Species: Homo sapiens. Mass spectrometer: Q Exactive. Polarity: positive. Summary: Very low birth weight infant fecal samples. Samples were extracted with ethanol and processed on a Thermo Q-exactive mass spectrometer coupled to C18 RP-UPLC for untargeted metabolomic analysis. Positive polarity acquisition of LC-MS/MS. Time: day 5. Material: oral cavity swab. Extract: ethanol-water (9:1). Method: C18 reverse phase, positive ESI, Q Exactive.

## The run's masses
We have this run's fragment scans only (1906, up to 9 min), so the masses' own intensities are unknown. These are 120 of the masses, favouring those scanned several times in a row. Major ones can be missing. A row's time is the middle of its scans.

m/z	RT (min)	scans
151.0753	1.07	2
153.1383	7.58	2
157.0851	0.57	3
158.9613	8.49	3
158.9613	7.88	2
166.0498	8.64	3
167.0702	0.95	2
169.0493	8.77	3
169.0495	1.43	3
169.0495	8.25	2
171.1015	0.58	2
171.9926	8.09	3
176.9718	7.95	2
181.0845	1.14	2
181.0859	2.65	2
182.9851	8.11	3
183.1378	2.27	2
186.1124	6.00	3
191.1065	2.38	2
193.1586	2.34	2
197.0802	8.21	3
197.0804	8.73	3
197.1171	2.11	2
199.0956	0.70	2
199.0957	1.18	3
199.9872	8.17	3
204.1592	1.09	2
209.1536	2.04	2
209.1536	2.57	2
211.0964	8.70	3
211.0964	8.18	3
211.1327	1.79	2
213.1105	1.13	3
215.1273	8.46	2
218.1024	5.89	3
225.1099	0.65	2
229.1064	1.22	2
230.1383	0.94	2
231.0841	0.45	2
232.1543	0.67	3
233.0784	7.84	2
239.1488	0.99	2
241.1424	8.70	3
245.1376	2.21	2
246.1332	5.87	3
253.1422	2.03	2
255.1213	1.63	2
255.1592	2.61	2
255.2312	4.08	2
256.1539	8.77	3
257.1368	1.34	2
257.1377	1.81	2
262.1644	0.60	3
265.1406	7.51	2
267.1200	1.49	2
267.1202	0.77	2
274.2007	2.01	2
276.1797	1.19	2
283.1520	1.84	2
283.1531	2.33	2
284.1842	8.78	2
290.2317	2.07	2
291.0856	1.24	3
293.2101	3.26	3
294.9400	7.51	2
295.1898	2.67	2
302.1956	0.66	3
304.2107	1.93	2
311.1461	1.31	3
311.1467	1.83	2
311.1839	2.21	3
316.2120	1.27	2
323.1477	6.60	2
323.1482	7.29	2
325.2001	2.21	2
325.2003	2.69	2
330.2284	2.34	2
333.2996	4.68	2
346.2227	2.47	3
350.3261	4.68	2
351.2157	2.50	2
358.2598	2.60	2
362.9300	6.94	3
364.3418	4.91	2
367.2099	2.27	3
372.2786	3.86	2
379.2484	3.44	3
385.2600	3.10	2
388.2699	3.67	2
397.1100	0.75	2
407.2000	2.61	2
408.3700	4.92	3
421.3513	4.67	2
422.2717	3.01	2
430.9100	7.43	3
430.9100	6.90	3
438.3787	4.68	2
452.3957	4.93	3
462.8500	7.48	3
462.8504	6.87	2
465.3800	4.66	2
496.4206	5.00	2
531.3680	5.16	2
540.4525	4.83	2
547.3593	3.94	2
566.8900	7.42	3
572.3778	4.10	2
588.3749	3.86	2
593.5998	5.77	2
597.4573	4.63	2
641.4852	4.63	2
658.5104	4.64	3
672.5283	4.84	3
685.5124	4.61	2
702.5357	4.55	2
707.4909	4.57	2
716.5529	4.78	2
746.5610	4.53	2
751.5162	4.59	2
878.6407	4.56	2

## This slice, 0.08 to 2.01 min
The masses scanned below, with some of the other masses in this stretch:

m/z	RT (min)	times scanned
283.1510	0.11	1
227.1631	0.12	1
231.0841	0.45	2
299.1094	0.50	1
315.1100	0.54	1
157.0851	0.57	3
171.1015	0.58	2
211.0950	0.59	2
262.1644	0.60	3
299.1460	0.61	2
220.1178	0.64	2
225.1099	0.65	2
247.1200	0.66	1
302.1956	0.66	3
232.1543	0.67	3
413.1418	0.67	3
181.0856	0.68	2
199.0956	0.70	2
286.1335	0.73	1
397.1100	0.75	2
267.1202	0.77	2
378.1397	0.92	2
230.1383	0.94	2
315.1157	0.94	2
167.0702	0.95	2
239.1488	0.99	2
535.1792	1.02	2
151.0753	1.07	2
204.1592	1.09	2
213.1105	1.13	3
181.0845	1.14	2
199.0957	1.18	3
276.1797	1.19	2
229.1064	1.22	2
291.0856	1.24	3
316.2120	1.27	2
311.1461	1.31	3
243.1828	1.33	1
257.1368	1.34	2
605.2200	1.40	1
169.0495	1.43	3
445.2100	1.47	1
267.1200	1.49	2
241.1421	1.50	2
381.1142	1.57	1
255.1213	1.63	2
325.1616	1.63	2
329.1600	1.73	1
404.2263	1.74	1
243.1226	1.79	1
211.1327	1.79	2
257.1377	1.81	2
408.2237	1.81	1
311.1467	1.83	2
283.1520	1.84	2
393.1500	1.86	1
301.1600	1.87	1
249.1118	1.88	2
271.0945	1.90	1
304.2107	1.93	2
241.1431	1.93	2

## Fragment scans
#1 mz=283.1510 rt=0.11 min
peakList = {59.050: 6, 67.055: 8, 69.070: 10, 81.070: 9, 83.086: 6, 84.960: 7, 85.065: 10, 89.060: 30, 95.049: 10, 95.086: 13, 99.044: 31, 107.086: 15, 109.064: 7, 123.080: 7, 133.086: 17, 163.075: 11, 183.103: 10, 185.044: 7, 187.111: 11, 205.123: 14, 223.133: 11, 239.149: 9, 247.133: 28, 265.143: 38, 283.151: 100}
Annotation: By mass alone: 107.086 C8H11+, 95.086 C7H11+, 89.060 C4H9O2+, 85.065 C5H9O+, 83.086 C6H11+, 81.070 C6H9+, 69.070 C5H9+, 67.055 C5H7+, 59.050 C3H7O+. Possible markers: 89.060 (polyethylene glycol unit). Formula: undetermined. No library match.

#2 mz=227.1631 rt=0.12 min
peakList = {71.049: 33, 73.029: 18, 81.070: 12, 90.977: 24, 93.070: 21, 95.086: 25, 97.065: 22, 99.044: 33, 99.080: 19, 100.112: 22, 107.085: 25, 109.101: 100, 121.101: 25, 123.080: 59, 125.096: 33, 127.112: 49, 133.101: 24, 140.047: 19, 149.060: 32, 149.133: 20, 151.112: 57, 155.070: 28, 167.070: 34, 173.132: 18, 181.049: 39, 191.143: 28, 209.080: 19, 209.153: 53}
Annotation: Ion C13H23O3+, likely [M+H]+ of C13H22O3; structure open.
Peak assignments:
m/z 209.153 C13H21O2+ (loss of H2O)
m/z 191.143 C13H19O+ (loss of 2 H2O)
m/z 173.132 C13H17+ (loss of 3 H2O)
m/z 155.070 C8H11O3+ (loss of C5H12)
m/z 151.112 C10H15O+ (loss of C3H8O2)
m/z 149.133 C11H17+ (loss of C2H6O3)
m/z 133.101 C10H13+
m/z 127.112 C8H15O+ (loss of C5H8O2)
m/z 109.101 C8H13+ (loss of C5H10O3)
m/z 107.085 C8H11+ (loss of C5H12O3)
m/z 99.080 C6H11O+ (loss of C7H12O2)
m/z 99.044 C5H7O2+ (loss of C8H16O)
m/z 97.065 C6H9O+ (loss of C7H14O2)
m/z 95.086 C7H11+ (loss of C6H12O3)
m/z 93.070 C7H9+ (loss of C6H14O3)
m/z 81.070 C6H9+ (loss of C7H14O3)
m/z 73.029 C3H5O2+ (loss of C10H18O)
m/z 71.049 C4H7O+ (loss of C9H16O2)

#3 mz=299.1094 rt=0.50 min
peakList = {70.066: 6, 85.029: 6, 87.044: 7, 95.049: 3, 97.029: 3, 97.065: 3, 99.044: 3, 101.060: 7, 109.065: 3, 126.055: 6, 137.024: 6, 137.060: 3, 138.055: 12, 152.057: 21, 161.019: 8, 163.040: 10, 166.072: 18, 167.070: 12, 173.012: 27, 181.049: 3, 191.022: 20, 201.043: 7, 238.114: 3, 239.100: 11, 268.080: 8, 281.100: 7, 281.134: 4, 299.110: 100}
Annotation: Mass differences fit H2O to 281.100. By mass alone: 109.065 C7H9O+, 101.060 C5H9O2+, 99.044 C5H7O2+, 97.029 C5H5O2+, 87.044 C4H7O2+, 85.029 C4H5O2+, 70.066 C4H8N+. Possible markers: 70.066 (proline immonium). Formula: undetermined. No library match.

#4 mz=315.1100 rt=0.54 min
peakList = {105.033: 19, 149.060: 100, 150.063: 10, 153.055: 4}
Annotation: Ranked ion formulas (unconfirmed): C15H15N4O4+ 0.15. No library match.

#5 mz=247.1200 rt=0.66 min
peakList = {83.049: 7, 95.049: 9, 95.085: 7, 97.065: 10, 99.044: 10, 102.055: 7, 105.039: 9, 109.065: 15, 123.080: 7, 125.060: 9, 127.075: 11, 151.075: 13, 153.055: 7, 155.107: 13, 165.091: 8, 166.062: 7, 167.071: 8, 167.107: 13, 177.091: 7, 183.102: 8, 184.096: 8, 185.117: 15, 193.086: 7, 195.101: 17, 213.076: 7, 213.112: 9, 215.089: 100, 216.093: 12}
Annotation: By mass alone: 102.055 C4H8NO2+, 95.085 C7H11+. Formula: undetermined. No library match.

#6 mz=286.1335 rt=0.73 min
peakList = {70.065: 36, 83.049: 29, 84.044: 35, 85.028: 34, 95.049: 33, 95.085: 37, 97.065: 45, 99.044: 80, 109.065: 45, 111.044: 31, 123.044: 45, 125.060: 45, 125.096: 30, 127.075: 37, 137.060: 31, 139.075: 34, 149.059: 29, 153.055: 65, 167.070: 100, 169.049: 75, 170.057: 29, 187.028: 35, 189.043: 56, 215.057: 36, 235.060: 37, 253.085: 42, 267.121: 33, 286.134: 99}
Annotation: By mass alone: 95.085 C7H11+, 85.028 C4H5O2+, 84.044 C4H6NO+, 70.065 C4H8N+. Possible markers: 84.044 (glutamate or glutamine fragment), 70.065 (proline immonium). Formula: undetermined. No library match.

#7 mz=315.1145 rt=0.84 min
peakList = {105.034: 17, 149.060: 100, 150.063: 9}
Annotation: Ranked ion formulas (unconfirmed): C11H20N2NaO7+ 0.09. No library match.

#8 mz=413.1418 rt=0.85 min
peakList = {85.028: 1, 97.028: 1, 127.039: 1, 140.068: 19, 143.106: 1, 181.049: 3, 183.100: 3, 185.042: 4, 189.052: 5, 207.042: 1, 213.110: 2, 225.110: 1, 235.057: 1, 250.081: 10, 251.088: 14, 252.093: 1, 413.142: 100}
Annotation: Ion C17H26NaO10+, likely [M+Na]+ of C17H26O10; structure open.
Peak assignments:
m/z 413.142 C17H26NaO10+ (precursor)
m/z 251.088 C11H16NaO5+ (loss of C6H10O5)
m/z 250.081 C11H15NaO5+•
m/z 235.057 C10H12NaO5+ (loss of C7H14O5)
m/z 225.110 C10H18NaO4+ (loss of C7H8O6)
m/z 213.110 C9H18NaO4+
m/z 189.052 C9H10NaO3+
m/z 185.042 C6H10NaO5+
m/z 183.100 C8H16NaO3+
m/z 181.049 C9H9O4+
m/z 143.106 C8H15O2+
m/z 127.039 C6H7O3+
m/z 97.028 C5H5O2+
m/z 85.028 C4H5O2+
Candidates for C17H26O10 [M+Na]+, with the chance of each:
COc1cc(CC(O)CO)cc(OC)c1OC1OC(CO)C(O)C(O)C1O: 48%
none of these: 52%

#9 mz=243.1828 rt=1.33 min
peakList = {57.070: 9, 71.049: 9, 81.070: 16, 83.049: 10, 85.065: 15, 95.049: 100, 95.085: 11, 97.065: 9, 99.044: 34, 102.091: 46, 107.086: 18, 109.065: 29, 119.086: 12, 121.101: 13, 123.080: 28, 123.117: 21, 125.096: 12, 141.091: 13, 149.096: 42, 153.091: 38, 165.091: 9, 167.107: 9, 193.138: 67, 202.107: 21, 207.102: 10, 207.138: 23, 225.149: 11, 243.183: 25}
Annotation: By mass alone: 123.117 C9H15+, 119.086 C9H11+, 107.086 C8H11+, 95.085 C7H11+, 81.070 C6H9+, 57.070 C4H9+. Formula: undetermined. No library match.

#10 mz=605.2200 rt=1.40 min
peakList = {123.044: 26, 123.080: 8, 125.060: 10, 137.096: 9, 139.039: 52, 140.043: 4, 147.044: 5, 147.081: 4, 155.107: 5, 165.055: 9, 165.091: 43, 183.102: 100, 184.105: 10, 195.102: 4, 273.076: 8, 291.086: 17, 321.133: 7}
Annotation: By mass alone: 155.107 C9H15O2+. Ranked ion formulas (unconfirmed): C25H37N2O15+ 0.13. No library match.

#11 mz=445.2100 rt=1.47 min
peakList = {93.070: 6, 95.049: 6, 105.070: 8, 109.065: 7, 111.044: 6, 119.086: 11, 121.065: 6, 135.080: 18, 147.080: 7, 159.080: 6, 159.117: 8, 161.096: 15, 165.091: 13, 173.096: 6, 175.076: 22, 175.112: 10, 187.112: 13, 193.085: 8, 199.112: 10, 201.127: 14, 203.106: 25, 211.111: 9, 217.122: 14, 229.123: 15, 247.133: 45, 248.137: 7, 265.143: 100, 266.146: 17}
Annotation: Likely dihydrophaseic acid 4-O-glucoside, CC(C=CC1(O)C2(C)COC1(C)CC(OC1OC(CO)C(O)C(O)C1O)C2)=CC(=O)O or a close isomer (C21H32O10, [M+H]+). Likely class: Prenol lipids.
Peak assignments:
m/z 265.143 C15H21O4+ (loss of C6H12O6)
m/z 247.133 C15H19O3+ (loss of C6H14O7)
m/z 229.123 C15H17O2+
m/z 217.122 C14H17O2+
m/z 211.111 C15H15O+
m/z 203.106 C13H15O2+
m/z 201.127 C14H17O+
m/z 199.112 C14H15O+
m/z 193.085 C11H13O3+
m/z 187.112 C13H15O+
m/z 175.112 C12H15O+
m/z 175.076 C11H11O2+
m/z 173.096 C12H13O+
m/z 165.091 C10H13O2+
m/z 161.096 C11H13O+
m/z 159.117 C12H15+
m/z 159.080 C11H11O+
m/z 147.080 C10H11O+
m/z 121.065 C8H9O+
m/z 119.086 C9H11+
m/z 111.044 C6H7O2+
m/z 109.065 C7H9O+
m/z 105.070 C8H9+
m/z 95.049 C6H7O+
m/z 93.070 C7H9+

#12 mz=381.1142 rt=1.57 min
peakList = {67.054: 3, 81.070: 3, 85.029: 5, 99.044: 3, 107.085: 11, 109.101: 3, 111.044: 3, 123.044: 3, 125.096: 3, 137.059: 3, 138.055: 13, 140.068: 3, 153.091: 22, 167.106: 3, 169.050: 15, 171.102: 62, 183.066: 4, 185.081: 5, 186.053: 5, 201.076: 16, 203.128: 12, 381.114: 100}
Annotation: Ion formula probably C16H22NaO9+.
Peak assignments:
m/z 381.114 C16H22NaO9+ (precursor)
m/z 203.128 C10H19O4+ (loss of C6H3NaO5)
m/z 201.076 C9H13O5+ (loss of C7H9NaO4)
m/z 185.081 C9H13O4+ (loss of C7H9NaO5)
m/z 183.066 C9H11O4+ (loss of C7H11NaO5)
m/z 171.102 C9H15O3+
m/z 169.050 C8H9O4+
m/z 167.106 C10H15O2+
m/z 153.091 C9H13O2+
m/z 137.059 C8H9O2+
m/z 123.044 C7H7O2+
m/z 111.044 C6H7O2+
m/z 109.101 C8H13+
m/z 107.085 C8H11+
m/z 99.044 C5H7O2+
m/z 85.029 C4H5O2+
m/z 81.070 C6H9+
m/z 67.054 C5H7+

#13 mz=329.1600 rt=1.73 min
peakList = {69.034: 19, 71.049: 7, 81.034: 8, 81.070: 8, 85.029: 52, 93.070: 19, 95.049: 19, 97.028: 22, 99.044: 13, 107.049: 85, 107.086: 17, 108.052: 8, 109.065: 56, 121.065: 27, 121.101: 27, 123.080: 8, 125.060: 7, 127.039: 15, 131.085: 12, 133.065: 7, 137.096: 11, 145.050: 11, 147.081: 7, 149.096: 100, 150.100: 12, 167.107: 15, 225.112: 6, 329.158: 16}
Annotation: Ion C16H25O7+, likely [M+H]+ of C16H24O7; structure open.
Peak assignments:
m/z 329.158 C16H25O7+ (precursor)
m/z 225.112 C12H17O4+ (loss of C4H8O3)
m/z 167.107 C10H15O2+ (loss of C6H10O5)
m/z 149.096 C10H13O+ (loss of C6H12O6)
m/z 147.081 C10H11O+ (loss of C6H14O6)
m/z 145.050 C6H9O4+ (loss of C10H16O3)
m/z 137.096 C9H13O+ (loss of C7H12O6)
m/z 133.065 C9H9O+ (loss of C7H16O6)
m/z 131.085 C10H11+ (loss of C6H14O7)
m/z 127.039 C6H7O3+
m/z 125.060 C7H9O2+
m/z 121.065 C8H9O+
m/z 109.065 C7H9O+
m/z 107.086 C8H11+
m/z 107.049 C7H7O+
m/z 99.044 C5H7O2+
m/z 97.028 C5H5O2+
m/z 95.049 C6H7O+
m/z 93.070 C7H9+
m/z 85.029 C4H5O2+
m/z 81.070 C6H9+
m/z 81.034 C5H5O+
m/z 71.049 C4H7O+
m/z 69.034 C4H5O+

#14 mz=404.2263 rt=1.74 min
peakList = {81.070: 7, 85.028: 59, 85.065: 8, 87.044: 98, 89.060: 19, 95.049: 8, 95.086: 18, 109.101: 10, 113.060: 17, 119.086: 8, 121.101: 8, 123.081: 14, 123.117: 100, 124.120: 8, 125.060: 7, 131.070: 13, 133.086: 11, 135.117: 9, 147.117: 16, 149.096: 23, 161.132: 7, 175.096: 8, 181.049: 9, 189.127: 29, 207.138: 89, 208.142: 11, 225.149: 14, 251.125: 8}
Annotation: Ion C19H34NO8+, likely [M+NH4]+ of C19H30O8; structure open. Likely class: Prenol lipids.
Peak assignments:
m/z 225.149 C13H21O3+ (loss of C6H13NO5)
m/z 207.138 C13H19O2+ (loss of C6H15NO6)
m/z 189.127 C13H17O+
m/z 181.049 C9H9O4+
m/z 175.096 C8H15O4+
m/z 161.132 C12H17+
m/z 149.096 C10H13O+
m/z 147.117 C11H15+
m/z 135.117 C10H15+
m/z 133.086 C6H13O3+
m/z 131.070 C6H11O3+
m/z 125.060 C7H9O2+
m/z 123.117 C9H15+
m/z 119.086 C9H11+
m/z 113.060 C6H9O2+
m/z 109.101 C8H13+
m/z 95.086 C7H11+
m/z 95.049 C6H7O+
m/z 89.060 C4H9O2+
m/z 87.044 C4H7O2+
m/z 85.065 C5H9O+
m/z 85.028 C4H5O2+
m/z 81.070 C6H9+
Candidates for C19H30O8 [M+NH4]+, with the chance of each:
CC(=O)C=C(O)C1=C(C)CC(OC2OC(CO)C(O)C(O)C2O)CC1(C)C: 23%
CC(=O)C=CC12OC1(C)CC(OC1OC(CO)C(O)C(O)C1O)CC2(C)C: 8%
Sonchuionoside C, CC(=O)C=CC1=C(C)C(O)C(OC2OC(CO)C(O)C(O)C2O)CC1(C)C: 6%
Citroside A, CC(=O)C=C=C1C(C)(C)CC(O)CC1(C)OC1OC(CO)C(O)C(O)C1O: 4%
none of these: 59%

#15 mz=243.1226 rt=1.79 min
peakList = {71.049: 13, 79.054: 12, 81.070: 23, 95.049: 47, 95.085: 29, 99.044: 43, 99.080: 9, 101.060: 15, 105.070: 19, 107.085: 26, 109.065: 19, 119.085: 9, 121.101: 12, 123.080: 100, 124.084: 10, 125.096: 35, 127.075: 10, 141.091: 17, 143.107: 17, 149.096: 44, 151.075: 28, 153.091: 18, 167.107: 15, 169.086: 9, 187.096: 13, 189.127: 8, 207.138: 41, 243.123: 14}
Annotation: The ion is C12H19O5+.
Peak assignments:
m/z 243.123 C12H19O5+ (precursor)
m/z 187.096 C9H15O4+ (loss of C3H4O)
m/z 169.086 C9H13O3+ (loss of C3H6O2)
m/z 167.107 C10H15O2+ (loss of C2H4O3)
m/z 153.091 C9H13O2+ (loss of C3H6O3)
m/z 151.075 C9H11O2+ (loss of C3H8O3)
m/z 149.096 C10H13O+ (loss of C2H6O4)
m/z 143.107 C8H15O2+ (loss of C4H4O3)
m/z 141.091 C8H13O2+ (loss of C4H6O3)
m/z 127.075 C7H11O2+ (loss of C5H8O3)
m/z 119.085 C9H11+ (loss of C3H8O5)
m/z 109.065 C7H9O+ (loss of C5H10O4)
m/z 107.085 C8H11+ (loss of C4H8O5)
m/z 105.070 C8H9+ (loss of C4H10O5)
m/z 101.060 C5H9O2+ (loss of C7H10O3)
m/z 99.080 C6H11O+ (loss of C6H8O4)
m/z 99.044 C5H7O2+ (loss of C7H12O3)
m/z 95.085 C7H11+ (loss of C5H8O5)
m/z 95.049 C6H7O+ (loss of C6H12O4)
m/z 81.070 C6H9+ (loss of C6H10O5)
m/z 79.054 C6H7+ (loss of C6H12O5)
m/z 71.049 C4H7O+ (loss of C8H12O4)

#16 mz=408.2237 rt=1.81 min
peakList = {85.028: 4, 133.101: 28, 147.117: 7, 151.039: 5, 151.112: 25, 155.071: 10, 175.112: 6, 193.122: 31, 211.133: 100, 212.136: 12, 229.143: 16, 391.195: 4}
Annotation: Ion C18H34NO9+, likely [M+NH4]+ of C18H30O9; structure open. Likely class: Fatty Acyls.
Peak assignments:
m/z 391.195 C18H31O9+ (loss of NH3)
m/z 229.143 C12H21O4+ (loss of C6H13NO5)
m/z 211.133 C12H19O3+ (loss of C6H15NO6)
m/z 193.122 C12H17O2+
m/z 175.112 C12H15O+
m/z 155.071 C8H11O3+
m/z 151.112 C10H15O+
m/z 151.039 C8H7O3+
m/z 147.117 C11H15+
m/z 133.101 C10H13+
m/z 85.028 C4H5O2+
Candidates for C18H30O9 [M+NH4]+, with the chance of each:
11-hydroxy-9,10-dihydrojasmonic acid 11-glucoside, CC(CCCC1C(=O)CCC1CC(=O)O)OC1OC(CO)C(O)C(O)C1O: 15%
none of these: 85%

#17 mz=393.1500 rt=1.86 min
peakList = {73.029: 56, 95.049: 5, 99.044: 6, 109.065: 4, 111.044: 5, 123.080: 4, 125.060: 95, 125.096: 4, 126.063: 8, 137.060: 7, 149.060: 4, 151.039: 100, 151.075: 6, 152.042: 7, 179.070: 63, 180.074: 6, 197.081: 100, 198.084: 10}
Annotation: The ion at 197.081 would be the monomer if this is a proton-bound dimer. Ranked ion formulas (unconfirmed): C15H25N2O10+ 0.56. The first would be C15H24N2O10 as [M+H]+. Assuming C15H25N2O10+: peaks explained: 197.081 C10H13O4+, 179.070 C10H11O3+, 151.075 C9H11O2+, 151.039 C8H7O3+, 149.060 C9H9O2+, 137.060 C8H9O2+, 125.060 C7H9O2+, 111.044 C6H7O2+, 109.065 C7H9O+, 99.044 C5H7O2+, 95.049 C6H7O+, 73.029 C3H5O2+. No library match.

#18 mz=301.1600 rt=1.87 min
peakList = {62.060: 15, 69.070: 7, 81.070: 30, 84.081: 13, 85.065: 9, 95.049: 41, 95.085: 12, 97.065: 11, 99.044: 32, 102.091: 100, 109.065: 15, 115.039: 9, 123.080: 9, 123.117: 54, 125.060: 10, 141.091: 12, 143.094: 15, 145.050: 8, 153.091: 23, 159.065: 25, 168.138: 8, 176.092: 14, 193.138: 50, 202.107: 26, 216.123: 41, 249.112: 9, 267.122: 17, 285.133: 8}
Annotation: By mass alone: 123.117 C9H15+, 95.085 C7H11+, 85.065 C5H9O+, 84.081 C5H10N+, 81.070 C6H9+, 69.070 C5H9+, 62.060 C2H8NO+. Formula: undetermined. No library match.

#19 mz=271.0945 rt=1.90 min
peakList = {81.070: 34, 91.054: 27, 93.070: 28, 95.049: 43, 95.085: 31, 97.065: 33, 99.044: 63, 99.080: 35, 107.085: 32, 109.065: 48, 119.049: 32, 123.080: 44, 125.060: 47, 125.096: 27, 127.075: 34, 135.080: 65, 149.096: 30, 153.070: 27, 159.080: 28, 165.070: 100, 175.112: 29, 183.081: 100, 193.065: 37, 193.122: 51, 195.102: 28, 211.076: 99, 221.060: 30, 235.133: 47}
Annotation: Ion formula probably C14H16NaO4+. This ion alone may not settle the call.
Peak assignments:
m/z 211.076 C14H11O2+
m/z 195.102 C11H15O3+ (loss of C3HNaO)
m/z 193.065 C14H9O+
m/z 183.081 C13H11O+
m/z 175.112 C12H15O+ (loss of C2HNaO3)
m/z 165.070 C13H9+
m/z 159.080 C11H11O+ (loss of C3H5NaO3)
m/z 153.070 C12H9+
m/z 149.096 C10H13O+ (loss of C4H3NaO3)
m/z 127.075 C7H11O2+ (loss of C7H5NaO2)
m/z 125.060 C7H9O2+ (loss of C7H7NaO2)
m/z 119.049 C8H7O+ (loss of C6H9NaO3)
m/z 109.065 C7H9O+ (loss of C7H7NaO3)
m/z 107.085 C8H11+ (loss of C6H5NaO4)
m/z 99.080 C6H11O+ (loss of C8H5NaO3)
m/z 99.044 C5H7O2+ (loss of C9H9NaO2)
m/z 97.065 C6H9O+ (loss of C8H7NaO3)
m/z 95.085 C7H11+ (loss of C7H5NaO4)
m/z 95.049 C6H7O+ (loss of C8H9NaO3)
m/z 93.070 C7H9+ (loss of C7H7NaO4)
m/z 91.054 C7H7+ (loss of C7H9NaO4)
m/z 81.070 C6H9+ (loss of C8H7NaO4)

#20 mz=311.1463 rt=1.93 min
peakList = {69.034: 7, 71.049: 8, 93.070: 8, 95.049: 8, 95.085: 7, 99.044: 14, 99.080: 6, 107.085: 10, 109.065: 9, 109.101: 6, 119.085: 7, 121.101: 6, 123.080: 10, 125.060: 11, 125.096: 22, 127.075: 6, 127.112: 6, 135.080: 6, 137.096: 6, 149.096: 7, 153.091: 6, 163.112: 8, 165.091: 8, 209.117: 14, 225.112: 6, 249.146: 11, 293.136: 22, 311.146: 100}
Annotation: Ion C14H24NaO6+, likely [M+Na]+ of C14H24O6; structure open.
Peak assignments:
m/z 311.146 C14H24NaO6+ (precursor)
m/z 293.136 C14H22NaO5+ (loss of H2O)
m/z 249.146 C13H22NaO3+ (loss of CH2O3)
m/z 225.112 C12H17O4+
m/z 209.117 C12H17O3+
m/z 165.091 C10H13O2+
m/z 163.112 C11H15O+
m/z 153.091 C9H13O2+ (loss of C5H11NaO4)
m/z 149.096 C10H13O+
m/z 137.096 C9H13O+ (loss of C5H11NaO5)
m/z 127.112 C8H15O+ (loss of C6H9NaO5)
m/z 127.075 C7H11O2+ (loss of C7H13NaO4)
m/z 125.060 C7H9O2+ (loss of C7H15NaO4)
m/z 119.085 C9H11+
m/z 109.101 C8H13+
m/z 109.065 C7H9O+
m/z 107.085 C8H11+
m/z 99.080 C6H11O+
m/z 99.044 C5H7O2+
m/z 95.085 C7H11+
m/z 95.049 C6H7O+
m/z 93.070 C7H9+
m/z 71.049 C4H7O+
m/z 69.034 C4H5O+

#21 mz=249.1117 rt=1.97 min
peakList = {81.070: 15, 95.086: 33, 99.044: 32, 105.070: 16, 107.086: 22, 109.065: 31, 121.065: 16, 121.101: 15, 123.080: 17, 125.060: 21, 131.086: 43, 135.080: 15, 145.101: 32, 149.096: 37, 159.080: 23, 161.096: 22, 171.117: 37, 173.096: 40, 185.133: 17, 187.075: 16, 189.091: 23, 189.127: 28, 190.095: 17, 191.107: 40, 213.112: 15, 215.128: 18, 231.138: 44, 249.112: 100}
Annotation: Ion formula probably C14H17O4+.
Peak assignments:
m/z 249.112 C14H17O4+ (precursor)
m/z 191.107 C12H15O2+ (loss of C2H2O2)
m/z 189.091 C12H13O2+ (loss of C2H4O2)
m/z 187.075 C12H11O2+ (loss of C2H6O2)
m/z 173.096 C12H13O+ (loss of C2H4O3)
m/z 171.117 C13H15+ (loss of CH2O4)
m/z 161.096 C11H13O+ (loss of C3H4O3)
m/z 159.080 C11H11O+ (loss of C3H6O3)
m/z 149.096 C10H13O+ (loss of C4H4O3)
m/z 145.101 C11H13+ (loss of C3H4O4)
m/z 131.086 C10H11+ (loss of C4H6O4)
m/z 125.060 C7H9O2+ (loss of C7H8O2)
m/z 121.065 C8H9O+ (loss of C6H8O3)
m/z 109.065 C7H9O+ (loss of C7H8O3)
m/z 107.086 C8H11+ (loss of C6H6O4)
m/z 105.070 C8H9+ (loss of C6H8O4)
m/z 99.044 C5H7O2+ (loss of C9H10O2)
m/z 95.086 C7H11+ (loss of C7H6O4)
m/z 81.070 C6H9+ (loss of C8H8O4)
Candidates for C14H16O4 [M+H]+, with the chance of each:
CC12CC(=O)OC1CCC1C=CC(=O)C1(C)C2=O: 19%
Gelastatin B, CC=CC=CC=C1C=C(CCC(=O)O)C(=O)OC1: 12%
Creolophin D, C=C1C(O)C2OC23CC2C4OC4(C)C(=O)C2C13C: 8%
none of these: 61%

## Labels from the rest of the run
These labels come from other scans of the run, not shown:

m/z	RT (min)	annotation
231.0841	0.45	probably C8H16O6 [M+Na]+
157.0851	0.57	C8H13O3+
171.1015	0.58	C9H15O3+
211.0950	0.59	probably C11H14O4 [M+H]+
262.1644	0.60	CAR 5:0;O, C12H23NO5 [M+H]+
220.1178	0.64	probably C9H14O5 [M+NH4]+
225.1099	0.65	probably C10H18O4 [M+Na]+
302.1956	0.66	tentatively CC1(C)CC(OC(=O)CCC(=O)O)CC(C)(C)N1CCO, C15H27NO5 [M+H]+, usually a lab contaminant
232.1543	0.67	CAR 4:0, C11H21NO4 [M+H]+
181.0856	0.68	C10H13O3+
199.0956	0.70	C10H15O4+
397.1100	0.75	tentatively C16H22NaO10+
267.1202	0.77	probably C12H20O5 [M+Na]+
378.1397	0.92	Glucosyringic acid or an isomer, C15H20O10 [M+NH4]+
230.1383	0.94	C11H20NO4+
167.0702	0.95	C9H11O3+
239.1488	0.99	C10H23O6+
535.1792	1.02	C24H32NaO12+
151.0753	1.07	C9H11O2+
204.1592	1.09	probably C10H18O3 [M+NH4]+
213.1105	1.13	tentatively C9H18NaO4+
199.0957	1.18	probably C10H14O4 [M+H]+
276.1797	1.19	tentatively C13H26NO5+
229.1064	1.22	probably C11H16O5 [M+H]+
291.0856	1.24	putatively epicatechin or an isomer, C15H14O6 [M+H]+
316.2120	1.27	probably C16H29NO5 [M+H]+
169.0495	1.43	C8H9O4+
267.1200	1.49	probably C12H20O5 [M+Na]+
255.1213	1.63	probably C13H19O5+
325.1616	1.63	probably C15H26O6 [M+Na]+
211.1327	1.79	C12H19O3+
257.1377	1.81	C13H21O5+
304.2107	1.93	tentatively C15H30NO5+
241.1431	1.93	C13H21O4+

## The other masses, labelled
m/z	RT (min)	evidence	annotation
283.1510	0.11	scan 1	unknown
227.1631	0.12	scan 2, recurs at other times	probably C13H22O3 [M+H]+ (perhaps background, or a peak's tail)
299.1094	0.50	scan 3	unknown
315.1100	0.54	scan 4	unknown
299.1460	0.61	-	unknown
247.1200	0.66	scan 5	unknown
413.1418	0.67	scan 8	probably C17H26O10 [M+Na]+
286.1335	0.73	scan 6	unknown
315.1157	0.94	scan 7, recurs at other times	unknown (perhaps background, or a peak's tail)
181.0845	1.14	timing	probably [M+H-H2O]+ of the molecule that gives 199.0957 (C10H14O4)
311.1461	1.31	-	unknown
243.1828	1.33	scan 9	unknown
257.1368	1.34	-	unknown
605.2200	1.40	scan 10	unknown
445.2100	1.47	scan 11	likely dihydrophaseic acid 4-O-glucoside or an isomer, C21H32O10 [M+H]+
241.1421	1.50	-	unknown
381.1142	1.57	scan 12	tentatively C16H22NaO9+
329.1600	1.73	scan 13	probably C16H24O7 [M+H]+
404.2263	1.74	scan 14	probably C19H30O8 [M+NH4]+
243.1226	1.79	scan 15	C12H19O5+
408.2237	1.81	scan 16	probably C18H30O9 [M+NH4]+
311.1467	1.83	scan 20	probably C14H24O6 [M+Na]+
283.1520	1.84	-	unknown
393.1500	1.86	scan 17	unknown
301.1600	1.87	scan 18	unknown
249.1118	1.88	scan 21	tentatively C14H17O4+
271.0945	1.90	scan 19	tentatively C14H16NaO4+

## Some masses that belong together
- At 1.18 min, 2 masses probably come from one molecule, C10H14O4: 199.0957 [M+H]+ and 181.0845 [M+H-H2O]+.